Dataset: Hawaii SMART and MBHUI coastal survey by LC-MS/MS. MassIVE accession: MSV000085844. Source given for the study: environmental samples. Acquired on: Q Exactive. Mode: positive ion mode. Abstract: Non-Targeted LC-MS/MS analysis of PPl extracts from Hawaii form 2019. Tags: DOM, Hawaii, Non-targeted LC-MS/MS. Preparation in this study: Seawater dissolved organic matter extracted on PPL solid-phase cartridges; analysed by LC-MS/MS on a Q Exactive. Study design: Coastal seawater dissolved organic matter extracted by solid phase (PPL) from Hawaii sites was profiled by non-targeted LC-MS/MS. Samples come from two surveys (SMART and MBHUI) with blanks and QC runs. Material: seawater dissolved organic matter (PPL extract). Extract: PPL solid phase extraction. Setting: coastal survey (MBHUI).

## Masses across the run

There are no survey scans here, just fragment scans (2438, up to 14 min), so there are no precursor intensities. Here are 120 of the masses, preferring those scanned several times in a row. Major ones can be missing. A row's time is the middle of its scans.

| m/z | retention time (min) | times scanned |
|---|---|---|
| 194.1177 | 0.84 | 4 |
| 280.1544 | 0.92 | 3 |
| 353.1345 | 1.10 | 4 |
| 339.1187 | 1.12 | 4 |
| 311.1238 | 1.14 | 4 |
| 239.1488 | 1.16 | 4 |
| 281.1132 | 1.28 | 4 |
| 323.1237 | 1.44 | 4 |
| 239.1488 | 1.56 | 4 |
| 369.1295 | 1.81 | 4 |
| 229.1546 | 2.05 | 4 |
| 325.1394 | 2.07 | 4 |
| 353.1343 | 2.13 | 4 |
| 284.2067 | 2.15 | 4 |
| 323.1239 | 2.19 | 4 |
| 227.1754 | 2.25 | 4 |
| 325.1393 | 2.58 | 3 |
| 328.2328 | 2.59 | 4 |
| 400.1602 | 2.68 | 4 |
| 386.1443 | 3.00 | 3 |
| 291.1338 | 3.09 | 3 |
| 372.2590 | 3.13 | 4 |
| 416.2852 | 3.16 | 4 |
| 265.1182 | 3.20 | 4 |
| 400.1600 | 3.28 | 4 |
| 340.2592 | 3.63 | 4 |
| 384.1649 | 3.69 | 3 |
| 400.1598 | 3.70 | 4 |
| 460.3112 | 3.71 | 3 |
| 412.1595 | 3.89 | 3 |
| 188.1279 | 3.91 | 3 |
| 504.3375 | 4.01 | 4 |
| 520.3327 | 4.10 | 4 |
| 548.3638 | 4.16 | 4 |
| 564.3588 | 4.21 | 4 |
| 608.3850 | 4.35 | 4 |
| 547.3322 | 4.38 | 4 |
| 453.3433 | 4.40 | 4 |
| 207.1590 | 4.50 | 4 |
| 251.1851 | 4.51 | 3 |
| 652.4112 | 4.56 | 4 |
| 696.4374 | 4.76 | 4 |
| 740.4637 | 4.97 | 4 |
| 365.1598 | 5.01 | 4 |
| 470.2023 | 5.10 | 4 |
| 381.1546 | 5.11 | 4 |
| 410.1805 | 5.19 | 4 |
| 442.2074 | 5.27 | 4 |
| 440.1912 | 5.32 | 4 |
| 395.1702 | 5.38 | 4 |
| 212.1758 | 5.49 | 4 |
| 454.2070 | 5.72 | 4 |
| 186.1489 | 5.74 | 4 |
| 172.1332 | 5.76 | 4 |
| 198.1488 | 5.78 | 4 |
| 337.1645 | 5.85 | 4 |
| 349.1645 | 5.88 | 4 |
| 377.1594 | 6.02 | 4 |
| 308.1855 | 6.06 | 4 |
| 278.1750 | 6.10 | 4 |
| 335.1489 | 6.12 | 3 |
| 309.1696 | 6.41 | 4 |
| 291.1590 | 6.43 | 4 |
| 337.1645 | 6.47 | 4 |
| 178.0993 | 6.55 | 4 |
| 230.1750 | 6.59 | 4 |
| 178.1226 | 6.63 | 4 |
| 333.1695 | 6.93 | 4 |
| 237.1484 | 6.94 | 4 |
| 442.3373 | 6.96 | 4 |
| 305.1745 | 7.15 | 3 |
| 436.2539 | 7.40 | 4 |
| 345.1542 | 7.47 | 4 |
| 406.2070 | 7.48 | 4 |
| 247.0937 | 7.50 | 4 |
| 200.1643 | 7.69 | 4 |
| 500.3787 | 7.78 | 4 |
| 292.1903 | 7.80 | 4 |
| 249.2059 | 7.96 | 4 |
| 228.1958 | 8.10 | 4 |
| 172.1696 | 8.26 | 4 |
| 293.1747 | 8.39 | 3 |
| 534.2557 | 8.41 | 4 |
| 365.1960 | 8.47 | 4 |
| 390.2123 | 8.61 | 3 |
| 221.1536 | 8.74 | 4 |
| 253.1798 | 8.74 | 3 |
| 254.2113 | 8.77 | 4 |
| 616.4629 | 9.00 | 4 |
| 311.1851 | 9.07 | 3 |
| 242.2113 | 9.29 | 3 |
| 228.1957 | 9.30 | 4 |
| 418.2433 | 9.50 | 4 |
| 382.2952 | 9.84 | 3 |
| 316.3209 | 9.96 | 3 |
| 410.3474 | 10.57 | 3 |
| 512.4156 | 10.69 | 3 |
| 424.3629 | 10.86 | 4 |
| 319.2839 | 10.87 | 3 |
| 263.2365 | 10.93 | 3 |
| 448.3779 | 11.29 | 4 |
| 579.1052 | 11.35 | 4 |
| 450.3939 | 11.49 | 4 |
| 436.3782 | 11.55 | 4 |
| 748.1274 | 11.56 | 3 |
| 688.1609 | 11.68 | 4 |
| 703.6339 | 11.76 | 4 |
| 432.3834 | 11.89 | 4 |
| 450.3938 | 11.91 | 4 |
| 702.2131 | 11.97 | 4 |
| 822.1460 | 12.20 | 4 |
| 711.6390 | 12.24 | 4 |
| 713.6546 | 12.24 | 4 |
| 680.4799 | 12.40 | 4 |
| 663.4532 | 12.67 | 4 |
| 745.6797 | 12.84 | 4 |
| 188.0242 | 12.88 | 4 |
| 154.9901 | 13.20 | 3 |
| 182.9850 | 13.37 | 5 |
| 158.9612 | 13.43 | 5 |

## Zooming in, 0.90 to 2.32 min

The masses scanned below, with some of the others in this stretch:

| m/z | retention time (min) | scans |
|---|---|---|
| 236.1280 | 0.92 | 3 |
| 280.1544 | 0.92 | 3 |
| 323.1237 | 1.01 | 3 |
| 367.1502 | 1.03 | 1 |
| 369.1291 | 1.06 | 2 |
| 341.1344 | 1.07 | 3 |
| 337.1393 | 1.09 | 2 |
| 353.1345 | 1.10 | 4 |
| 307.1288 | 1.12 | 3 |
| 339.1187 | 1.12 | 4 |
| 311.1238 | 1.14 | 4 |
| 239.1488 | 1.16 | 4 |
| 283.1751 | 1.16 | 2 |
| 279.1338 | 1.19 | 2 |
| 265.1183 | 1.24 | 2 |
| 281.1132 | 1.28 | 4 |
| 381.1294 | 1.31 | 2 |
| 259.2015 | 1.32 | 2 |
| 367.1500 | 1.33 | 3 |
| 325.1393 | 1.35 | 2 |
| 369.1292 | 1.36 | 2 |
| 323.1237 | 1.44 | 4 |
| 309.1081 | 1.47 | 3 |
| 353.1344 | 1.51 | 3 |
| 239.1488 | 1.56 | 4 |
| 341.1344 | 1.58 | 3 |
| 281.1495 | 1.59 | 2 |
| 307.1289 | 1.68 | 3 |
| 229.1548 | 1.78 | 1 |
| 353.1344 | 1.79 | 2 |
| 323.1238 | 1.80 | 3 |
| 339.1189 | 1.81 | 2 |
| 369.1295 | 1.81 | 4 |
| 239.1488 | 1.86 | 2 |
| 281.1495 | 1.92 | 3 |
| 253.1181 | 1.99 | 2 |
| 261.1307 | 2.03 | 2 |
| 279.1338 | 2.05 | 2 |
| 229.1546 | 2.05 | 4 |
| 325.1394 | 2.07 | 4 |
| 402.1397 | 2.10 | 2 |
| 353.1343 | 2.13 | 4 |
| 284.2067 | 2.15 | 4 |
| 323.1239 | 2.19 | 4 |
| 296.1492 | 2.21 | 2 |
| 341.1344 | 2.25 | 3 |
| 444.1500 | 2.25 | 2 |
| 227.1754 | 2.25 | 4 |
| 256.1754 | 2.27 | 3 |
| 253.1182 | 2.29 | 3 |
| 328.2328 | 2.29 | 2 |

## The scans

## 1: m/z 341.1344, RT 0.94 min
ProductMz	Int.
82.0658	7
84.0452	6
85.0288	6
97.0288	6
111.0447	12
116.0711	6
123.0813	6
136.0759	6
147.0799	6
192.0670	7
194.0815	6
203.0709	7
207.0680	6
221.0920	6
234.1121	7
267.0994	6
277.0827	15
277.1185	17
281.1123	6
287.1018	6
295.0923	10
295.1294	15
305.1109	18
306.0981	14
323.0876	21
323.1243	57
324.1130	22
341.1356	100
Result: Precursor loses H2O to 323.1243, H2O + NH3 to 306.0981, CH2O2 to 295.1294, CH2O2 + H2O to 277.1185. Fragment formulas: 323.1243 C15H19N2O6+, 277.1185 C14H17N2O4+. C15H21N2O7+; most likely C15H20N2O7 as [M+H]+. No structure assigned. Estimated probability 0.75.

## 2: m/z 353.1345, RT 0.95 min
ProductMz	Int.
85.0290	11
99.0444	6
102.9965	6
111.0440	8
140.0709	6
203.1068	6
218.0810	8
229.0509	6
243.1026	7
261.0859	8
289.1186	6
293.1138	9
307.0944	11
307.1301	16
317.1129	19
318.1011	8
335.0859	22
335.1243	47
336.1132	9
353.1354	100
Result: Precursor loses H2O to 335.1243, CH2O2 to 307.1301, C2H6O to 307.0944, C2H4O2 to 293.1138. Peaks explained: 335.1243 C16H19N2O6+, 317.1129 C16H17N2O5+. Tentative composition C16H21N2O7+. Estimated probability 0.89.

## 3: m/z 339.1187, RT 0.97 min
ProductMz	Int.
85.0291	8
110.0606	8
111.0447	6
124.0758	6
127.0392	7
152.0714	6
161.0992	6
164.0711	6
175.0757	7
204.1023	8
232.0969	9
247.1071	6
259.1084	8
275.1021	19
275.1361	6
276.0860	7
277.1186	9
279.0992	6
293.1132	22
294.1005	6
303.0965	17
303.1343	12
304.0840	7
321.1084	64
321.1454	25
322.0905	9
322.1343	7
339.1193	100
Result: Precursor loses H2O to 321.1084, CH2O2 to 293.1132. Assigned product ions: 321.1084 C15H17N2O6+, 293.1132 C14H17N2O5+, 277.1186 C14H17N2O4+, 232.0969 C13H14NO3+. C15H19N2O7+; most likely C15H18N2O7 as [M+H]+. No structure assigned. Estimated probability 0.86.

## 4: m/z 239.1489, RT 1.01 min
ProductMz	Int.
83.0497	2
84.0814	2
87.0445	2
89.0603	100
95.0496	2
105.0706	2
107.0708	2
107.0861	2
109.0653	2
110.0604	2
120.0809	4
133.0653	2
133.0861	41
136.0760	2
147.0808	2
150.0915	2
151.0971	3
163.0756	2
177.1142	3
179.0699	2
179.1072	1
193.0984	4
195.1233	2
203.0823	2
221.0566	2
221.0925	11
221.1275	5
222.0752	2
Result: Fragments: 133.0861 C6H13O3+, 89.0603 C4H9O2+. Likely pentaethylene glycol, OCCOCCOCCOCCOCCO (C10H22O6, [M+H]+). Estimated probability 0.81. Likely class: Organooxygen compounds.
Structure candidates for C10H22O6 [M+H]+, most likely first:
0.81 pentaethylene glycol, OCCOCCOCCOCCOCCO
0.19 none of these

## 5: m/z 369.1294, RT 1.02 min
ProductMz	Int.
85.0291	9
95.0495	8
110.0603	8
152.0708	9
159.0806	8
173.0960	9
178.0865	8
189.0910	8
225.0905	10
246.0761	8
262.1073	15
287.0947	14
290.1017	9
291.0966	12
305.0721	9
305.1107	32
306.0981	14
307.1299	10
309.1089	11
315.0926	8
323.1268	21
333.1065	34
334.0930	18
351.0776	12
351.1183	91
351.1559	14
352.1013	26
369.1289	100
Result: Precursor loses H2O + NH3 to 334.0930, C2H4O2 to 309.1089. Tentative composition C16H21N2O8+. Another ion of the same compound would help confirm this. Estimated probability 0.69.

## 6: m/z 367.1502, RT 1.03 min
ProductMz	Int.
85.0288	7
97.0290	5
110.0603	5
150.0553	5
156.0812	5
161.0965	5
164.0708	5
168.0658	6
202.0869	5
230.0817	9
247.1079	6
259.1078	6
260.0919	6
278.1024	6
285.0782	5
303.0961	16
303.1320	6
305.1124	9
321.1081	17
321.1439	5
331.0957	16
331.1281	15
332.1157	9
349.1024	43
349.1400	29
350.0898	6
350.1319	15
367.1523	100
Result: Precursor loses H2O to 349.1400, C8H13NO5 to 164.0708. Small ions: 168.0658 C8H10NO3+, 156.0812 C11H10N+, 110.0603 C6H8NO+, 97.0290 C5H5O2+, 85.0288 C4H5O2+.

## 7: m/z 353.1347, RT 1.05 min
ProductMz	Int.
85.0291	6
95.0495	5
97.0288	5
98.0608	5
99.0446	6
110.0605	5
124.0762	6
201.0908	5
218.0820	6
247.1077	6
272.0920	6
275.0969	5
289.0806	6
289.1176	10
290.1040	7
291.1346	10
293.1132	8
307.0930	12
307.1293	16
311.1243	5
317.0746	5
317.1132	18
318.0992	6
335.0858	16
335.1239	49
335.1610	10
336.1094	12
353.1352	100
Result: Precursor loses NH3 to 336.1094, H2O to 335.1239, CH2O2 to 307.1293, C2H6O to 307.0930. Fragment formulas: 336.1094 C16H18NO7+, 335.1239 C16H19N2O6+, 317.1132 C16H17N2O5+, 307.1293 C15H19N2O5+. Tentative composition C16H21N2O7+. Estimated probability 0.85.

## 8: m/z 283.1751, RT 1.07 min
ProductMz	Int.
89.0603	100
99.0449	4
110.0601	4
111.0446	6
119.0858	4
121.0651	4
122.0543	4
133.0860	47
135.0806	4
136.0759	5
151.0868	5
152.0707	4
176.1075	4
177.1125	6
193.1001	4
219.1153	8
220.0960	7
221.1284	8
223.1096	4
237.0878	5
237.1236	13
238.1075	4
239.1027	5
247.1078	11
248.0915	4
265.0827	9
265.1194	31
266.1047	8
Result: Small ions: 133.0860 C6H13O3+, 111.0446 C6H7O2+, 89.0603 C4H9O2+. Possible markers: 133.0860 (polyethylene glycol unit), 89.0603 (polyethylene glycol unit).

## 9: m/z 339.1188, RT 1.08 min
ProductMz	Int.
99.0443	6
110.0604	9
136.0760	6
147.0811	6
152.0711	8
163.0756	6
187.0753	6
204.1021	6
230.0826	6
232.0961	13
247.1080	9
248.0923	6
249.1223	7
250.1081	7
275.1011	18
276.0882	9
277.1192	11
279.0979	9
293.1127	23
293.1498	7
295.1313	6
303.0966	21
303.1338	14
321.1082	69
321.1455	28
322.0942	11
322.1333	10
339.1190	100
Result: Precursor loses NH3 to 322.0942, H2O to 321.1082, C2H4O2 to 279.0979. Fragment formulas: 321.1082 C15H17N2O6+, 279.0979 C13H15N2O5+, 277.1192 C14H17N2O4+. C15H19N2O7+; most likely C15H18N2O7 as [M+H]+. No structure assigned. Estimated probability 0.86.

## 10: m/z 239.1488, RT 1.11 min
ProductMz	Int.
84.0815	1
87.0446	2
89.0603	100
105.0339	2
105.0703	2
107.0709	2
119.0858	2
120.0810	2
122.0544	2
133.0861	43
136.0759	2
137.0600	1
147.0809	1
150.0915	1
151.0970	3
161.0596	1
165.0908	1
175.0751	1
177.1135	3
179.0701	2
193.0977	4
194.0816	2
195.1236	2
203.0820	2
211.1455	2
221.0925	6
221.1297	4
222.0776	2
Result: Fragments: 133.0861 C6H13O3+, 89.0603 C4H9O2+. Likely pentaethylene glycol, OCCOCCOCCOCCOCCO (C10H22O6, [M+H]+). Estimated probability 0.82. Likely class: Organooxygen compounds.
Structure candidates for C10H22O6 [M+H]+, most likely first:
0.82 pentaethylene glycol, OCCOCCOCCOCCOCCO
0.18 none of these

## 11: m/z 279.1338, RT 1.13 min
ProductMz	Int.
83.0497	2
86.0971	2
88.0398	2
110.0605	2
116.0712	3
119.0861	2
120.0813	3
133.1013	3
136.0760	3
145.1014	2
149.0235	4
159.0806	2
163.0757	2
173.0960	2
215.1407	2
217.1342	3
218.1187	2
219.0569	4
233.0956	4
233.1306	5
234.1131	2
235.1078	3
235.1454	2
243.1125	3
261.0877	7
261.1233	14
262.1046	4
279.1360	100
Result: Precursor loses H2O to 261.1233, 2 H2O to 243.1125, CO2 to 235.1454, CH3NO to 234.1131. The ion is C14H19N2O4+. This scan alone may not settle the call. Estimated probability 0.93.

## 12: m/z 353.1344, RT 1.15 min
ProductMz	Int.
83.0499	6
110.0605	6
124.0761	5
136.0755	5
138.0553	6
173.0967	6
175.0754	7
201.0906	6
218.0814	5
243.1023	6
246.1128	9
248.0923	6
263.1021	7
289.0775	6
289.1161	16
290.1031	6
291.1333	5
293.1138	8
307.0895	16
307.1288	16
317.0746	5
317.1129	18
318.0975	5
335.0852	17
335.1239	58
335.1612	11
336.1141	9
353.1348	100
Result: Precursor loses H2O to 335.1239, CH2O2 to 307.1288, C2H4O2 to 293.1138. Fragment formulas: 335.1239 C16H19N2O6+, 317.1129 C16H17N2O5+, 307.1288 C15H19N2O5+, 293.1138 C14H17N2O5+, 246.1128 C14H16NO3+, 175.0754 C11H11O2+. Tentative composition C16H21N2O7+. Estimated probability 0.75.

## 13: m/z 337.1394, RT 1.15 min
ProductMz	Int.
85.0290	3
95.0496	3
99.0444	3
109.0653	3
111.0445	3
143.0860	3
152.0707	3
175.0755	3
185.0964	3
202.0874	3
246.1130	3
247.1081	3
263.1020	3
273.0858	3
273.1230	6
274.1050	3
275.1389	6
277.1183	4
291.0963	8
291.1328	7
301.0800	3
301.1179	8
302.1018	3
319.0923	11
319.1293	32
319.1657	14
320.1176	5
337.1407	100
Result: Precursor loses H2O to 319.1293, C2H4O2 to 277.1183. Tentative composition C16H21N2O6+. This scan alone may not settle the call. Estimated probability 0.72.

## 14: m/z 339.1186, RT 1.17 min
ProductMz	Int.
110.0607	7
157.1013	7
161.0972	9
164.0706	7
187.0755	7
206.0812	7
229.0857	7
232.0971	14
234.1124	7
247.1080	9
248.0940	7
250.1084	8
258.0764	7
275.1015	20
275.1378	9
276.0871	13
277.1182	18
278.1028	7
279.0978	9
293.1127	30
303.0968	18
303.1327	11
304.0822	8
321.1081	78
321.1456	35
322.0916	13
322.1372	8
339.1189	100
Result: Precursor loses H2O to 321.1081, H2O + NH3 to 304.0822, C2H4O2 to 279.0978. Assigned product ions: 321.1081 C15H17N2O6+, 277.1182 C14H17N2O4+, 232.0971 C13H14NO3+. C15H19N2O7+; most likely C15H18N2O7 as [M+H]+. No structure assigned. Estimated probability 0.86.

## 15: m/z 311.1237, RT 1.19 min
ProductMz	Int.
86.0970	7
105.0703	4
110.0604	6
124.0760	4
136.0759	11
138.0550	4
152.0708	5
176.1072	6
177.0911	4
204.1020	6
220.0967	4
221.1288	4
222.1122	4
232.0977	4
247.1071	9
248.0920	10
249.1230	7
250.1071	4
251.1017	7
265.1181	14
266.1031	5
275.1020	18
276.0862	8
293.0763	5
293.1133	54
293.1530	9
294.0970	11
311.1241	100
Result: Precursor loses NH3 to 294.0970, H2O to 293.1133, CH3NO to 266.1031, CH2O2 to 265.1181. Fragments: 294.0970 C14H16NO6+, 293.1133 C14H17N2O5+, 265.1181 C13H17N2O4+. C14H19N2O6+; most likely C14H18N2O6 as [M+H]+. No structure assigned. Estimated probability 0.87.

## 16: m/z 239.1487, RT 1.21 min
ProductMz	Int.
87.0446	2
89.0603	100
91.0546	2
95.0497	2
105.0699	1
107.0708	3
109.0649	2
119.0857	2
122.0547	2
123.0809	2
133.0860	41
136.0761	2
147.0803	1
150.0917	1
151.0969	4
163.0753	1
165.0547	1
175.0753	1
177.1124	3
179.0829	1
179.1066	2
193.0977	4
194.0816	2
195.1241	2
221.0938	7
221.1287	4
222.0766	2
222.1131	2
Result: Assigned ions: 133.0860 C6H13O3+, 89.0603 C4H9O2+. Likely pentaethylene glycol, OCCOCCOCCOCCOCCO (C10H22O6, [M+H]+). Estimated probability 0.82. Likely class: Organooxygen compounds.
Structure candidates for C10H22O6 [M+H]+, most likely first:
0.82 pentaethylene glycol, OCCOCCOCCOCCOCCO
0.18 none of these

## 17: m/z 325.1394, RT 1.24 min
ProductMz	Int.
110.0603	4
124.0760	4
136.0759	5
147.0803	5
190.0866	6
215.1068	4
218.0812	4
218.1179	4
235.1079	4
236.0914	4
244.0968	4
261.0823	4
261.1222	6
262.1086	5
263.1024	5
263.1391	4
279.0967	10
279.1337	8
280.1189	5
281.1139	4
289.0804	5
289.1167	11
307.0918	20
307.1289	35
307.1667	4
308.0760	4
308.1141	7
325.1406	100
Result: Precursor loses NH3 to 308.1141, H2O to 307.1289, CH3NO to 280.1189, CH2O2 to 279.1337. C15H21N2O6+; most likely C15H20N2O6 as [M+H]+. No structure assigned. Estimated probability 0.74.

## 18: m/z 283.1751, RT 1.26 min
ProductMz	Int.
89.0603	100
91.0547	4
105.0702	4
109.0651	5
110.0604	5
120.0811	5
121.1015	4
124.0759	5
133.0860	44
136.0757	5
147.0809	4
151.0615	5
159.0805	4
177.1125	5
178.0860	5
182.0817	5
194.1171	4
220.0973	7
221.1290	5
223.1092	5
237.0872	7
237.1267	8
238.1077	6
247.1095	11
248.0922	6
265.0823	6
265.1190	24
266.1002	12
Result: Small ions: 136.0757 C8H10NO+, 133.0860 C6H13O3+, 124.0759 C7H10NO+, 110.0604 C6H8NO+, 89.0603 C4H9O2+. Possible markers: 133.0860 (polyethylene glycol unit), 89.0603 (polyethylene glycol unit). Tentative formulas, best first: C12H27O7+, score 0.15.

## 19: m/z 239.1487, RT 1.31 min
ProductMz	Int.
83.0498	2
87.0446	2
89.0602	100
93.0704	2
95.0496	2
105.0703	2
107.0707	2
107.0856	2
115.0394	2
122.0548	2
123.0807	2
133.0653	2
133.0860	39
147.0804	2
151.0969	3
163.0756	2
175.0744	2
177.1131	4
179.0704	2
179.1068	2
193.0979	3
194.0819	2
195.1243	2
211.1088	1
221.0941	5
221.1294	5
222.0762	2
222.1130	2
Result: Assigned ions: 133.0860 C6H13O3+, 89.0602 C4H9O2+. Likely pentaethylene glycol, OCCOCCOCCOCCOCCO (C10H22O6, [M+H]+). Estimated probability 0.82.
Structure candidates for C10H22O6 [M+H]+, most likely first:
0.82 pentaethylene glycol, OCCOCCOCCOCCOCCO
0.18 none of these

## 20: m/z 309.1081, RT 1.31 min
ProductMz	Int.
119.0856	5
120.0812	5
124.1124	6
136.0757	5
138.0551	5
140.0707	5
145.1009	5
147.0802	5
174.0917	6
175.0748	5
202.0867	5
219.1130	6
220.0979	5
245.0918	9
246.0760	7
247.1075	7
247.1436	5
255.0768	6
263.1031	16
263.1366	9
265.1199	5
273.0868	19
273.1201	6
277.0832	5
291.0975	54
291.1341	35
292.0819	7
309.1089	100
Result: Precursor loses H2O to 291.0975, 2 H2O to 273.0868, CH2O2 to 263.1031, CH2O2 + H2O to 245.0918. Fragments: 291.0975 C14H15N2O5+, 273.0868 C14H13N2O4+. C14H17N2O6+; most likely C14H16N2O6 as [M+H]+. No structure assigned. Estimated probability 0.84.
Structure candidates for C14H16N2O6 [M+H]+, most likely first:
0.10 Indicaxanthin, O=C([O-])C1=CC(=CC=[N+]2CCCC2C(=O)O)CC(C(=O)O)N1
0.90 none of these

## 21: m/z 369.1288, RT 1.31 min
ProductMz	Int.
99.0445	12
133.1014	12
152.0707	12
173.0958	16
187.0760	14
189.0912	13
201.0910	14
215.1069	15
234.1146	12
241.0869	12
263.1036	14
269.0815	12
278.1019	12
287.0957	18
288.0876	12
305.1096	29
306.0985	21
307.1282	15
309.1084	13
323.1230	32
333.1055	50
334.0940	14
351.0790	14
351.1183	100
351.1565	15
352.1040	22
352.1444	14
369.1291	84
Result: Precursor loses NH3 to 352.1040, H2O to 351.1183, C2H4O2 to 309.1084. Tentative composition C16H21N2O8+. This scan alone may not settle the call. Estimated probability 0.89.

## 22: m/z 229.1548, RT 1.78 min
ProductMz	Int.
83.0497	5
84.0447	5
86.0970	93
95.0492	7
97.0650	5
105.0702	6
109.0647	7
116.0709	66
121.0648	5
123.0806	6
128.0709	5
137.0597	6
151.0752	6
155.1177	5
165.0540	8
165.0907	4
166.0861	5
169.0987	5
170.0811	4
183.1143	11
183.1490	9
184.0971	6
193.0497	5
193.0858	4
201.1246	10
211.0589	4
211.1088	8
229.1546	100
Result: Precursor loses C2H4 to 201.1246, C2H6O to 183.1143. Peaks explained: 201.1246 C9H17N2O3+, 183.1490 C10H19N2O+, 116.0709 C5H10NO2+, 109.0647 C7H9O+, 95.0492 C6H7O+, 86.0970 C5H12N+. C11H21N2O3+; most likely C11H20N2O3 as [M+H]+. No structure assigned. Estimated probability 0.99. Likely class: Carboxylic acids and derivatives.
Structure candidates for C11H20N2O3 [M+H]+, most likely first:
0.15 Leucylproline, CC(C)CC(N)C(=O)N1CCCC1C(=O)O
0.03 CCCCNCC(=O)N1CCCC1C(=O)O (in silico)
0.82 none of these

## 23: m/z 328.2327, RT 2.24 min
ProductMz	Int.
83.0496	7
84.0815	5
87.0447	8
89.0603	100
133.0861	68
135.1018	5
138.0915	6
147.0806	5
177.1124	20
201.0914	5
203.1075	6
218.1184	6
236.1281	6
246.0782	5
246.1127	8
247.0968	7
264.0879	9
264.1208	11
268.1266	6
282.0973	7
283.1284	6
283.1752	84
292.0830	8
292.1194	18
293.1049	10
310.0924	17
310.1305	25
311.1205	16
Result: Precursor loses C2H7N to 283.1752. Fragment formulas: 283.1752 C12H27O7+, 89.0603 C4H9O2+. Tentative composition C14H34NO7+. Estimated probability 0.58.
Structure candidates for C14H30O7 [M+NH4]+, most likely first:
0.11 CCOCCOCCOCCOCCOCCOCCO
0.04 CCC(O)COCCOCCOCCOCCOCCO
0.85 none of these

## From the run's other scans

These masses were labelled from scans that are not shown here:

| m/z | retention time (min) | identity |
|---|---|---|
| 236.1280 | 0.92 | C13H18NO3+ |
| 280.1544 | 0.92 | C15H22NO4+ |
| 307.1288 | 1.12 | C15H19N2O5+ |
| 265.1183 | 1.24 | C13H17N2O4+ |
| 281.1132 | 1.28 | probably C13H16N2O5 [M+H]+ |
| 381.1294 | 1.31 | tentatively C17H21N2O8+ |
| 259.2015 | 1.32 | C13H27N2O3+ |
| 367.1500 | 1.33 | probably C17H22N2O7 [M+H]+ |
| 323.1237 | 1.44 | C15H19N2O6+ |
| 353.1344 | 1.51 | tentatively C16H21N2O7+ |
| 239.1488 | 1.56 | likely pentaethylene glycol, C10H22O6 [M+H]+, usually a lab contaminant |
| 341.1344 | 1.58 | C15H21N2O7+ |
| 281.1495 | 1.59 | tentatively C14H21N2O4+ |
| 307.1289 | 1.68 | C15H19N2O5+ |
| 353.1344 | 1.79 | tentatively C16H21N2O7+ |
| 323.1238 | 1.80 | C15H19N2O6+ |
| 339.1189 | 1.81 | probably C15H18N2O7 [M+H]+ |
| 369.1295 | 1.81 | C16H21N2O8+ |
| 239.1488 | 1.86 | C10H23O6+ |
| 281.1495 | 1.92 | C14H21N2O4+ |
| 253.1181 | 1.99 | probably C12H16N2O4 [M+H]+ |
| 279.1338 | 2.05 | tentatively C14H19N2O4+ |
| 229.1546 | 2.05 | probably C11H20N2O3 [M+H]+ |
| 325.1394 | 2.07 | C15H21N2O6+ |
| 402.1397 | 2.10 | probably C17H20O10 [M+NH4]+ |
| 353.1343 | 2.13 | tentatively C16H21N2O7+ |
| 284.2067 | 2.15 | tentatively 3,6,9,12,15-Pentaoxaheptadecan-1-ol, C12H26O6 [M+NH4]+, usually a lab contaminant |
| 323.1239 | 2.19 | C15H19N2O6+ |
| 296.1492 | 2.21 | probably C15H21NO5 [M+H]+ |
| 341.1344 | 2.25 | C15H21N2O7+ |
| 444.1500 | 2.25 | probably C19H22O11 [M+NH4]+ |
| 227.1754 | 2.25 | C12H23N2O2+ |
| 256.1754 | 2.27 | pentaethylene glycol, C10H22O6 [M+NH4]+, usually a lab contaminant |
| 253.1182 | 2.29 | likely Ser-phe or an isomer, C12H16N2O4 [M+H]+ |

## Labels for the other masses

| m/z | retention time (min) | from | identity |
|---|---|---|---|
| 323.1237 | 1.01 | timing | probably [M+H-H2O]+ of the molecule that gives 341.1344 (C15H20N2O7) |
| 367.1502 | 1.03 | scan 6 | unknown |
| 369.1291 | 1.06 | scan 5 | tentatively C16H21N2O8+ |
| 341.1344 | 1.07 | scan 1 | probably C15H20N2O7 [M+H]+ |
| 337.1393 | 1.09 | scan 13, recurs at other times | tentatively C16H21N2O6+ (perhaps background, or a peak's tail) |
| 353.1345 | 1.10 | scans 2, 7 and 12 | tentatively C16H21N2O7+ |
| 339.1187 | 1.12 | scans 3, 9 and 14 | probably C15H18N2O7 [M+H]+ |
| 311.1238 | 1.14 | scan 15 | probably C14H18N2O6 [M+H]+ |
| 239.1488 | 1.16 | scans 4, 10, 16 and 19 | likely pentaethylene glycol, C10H22O6 [M+H]+, usually a lab contaminant |
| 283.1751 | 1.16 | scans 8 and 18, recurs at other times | unknown (perhaps background, or a peak's tail) |
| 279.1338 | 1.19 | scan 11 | probably C14H19N2O4+ |
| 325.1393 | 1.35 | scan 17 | probably C15H20N2O6 [M+H]+ |
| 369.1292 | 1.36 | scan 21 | tentatively C16H21N2O8+ |
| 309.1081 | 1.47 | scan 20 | probably C14H16N2O6 [M+H]+ |
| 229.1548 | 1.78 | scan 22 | probably C11H20N2O3 [M+H]+ |
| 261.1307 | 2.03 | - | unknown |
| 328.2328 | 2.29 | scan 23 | tentatively C14H34NO7+, in a PEG-type series, so probably a contaminant |

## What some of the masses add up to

- At 1.07 min, 2 masses probably come from one molecule, C15H20N2O7: 341.1344 [M+H]+ and 323.1237 [M+H-H2O]+.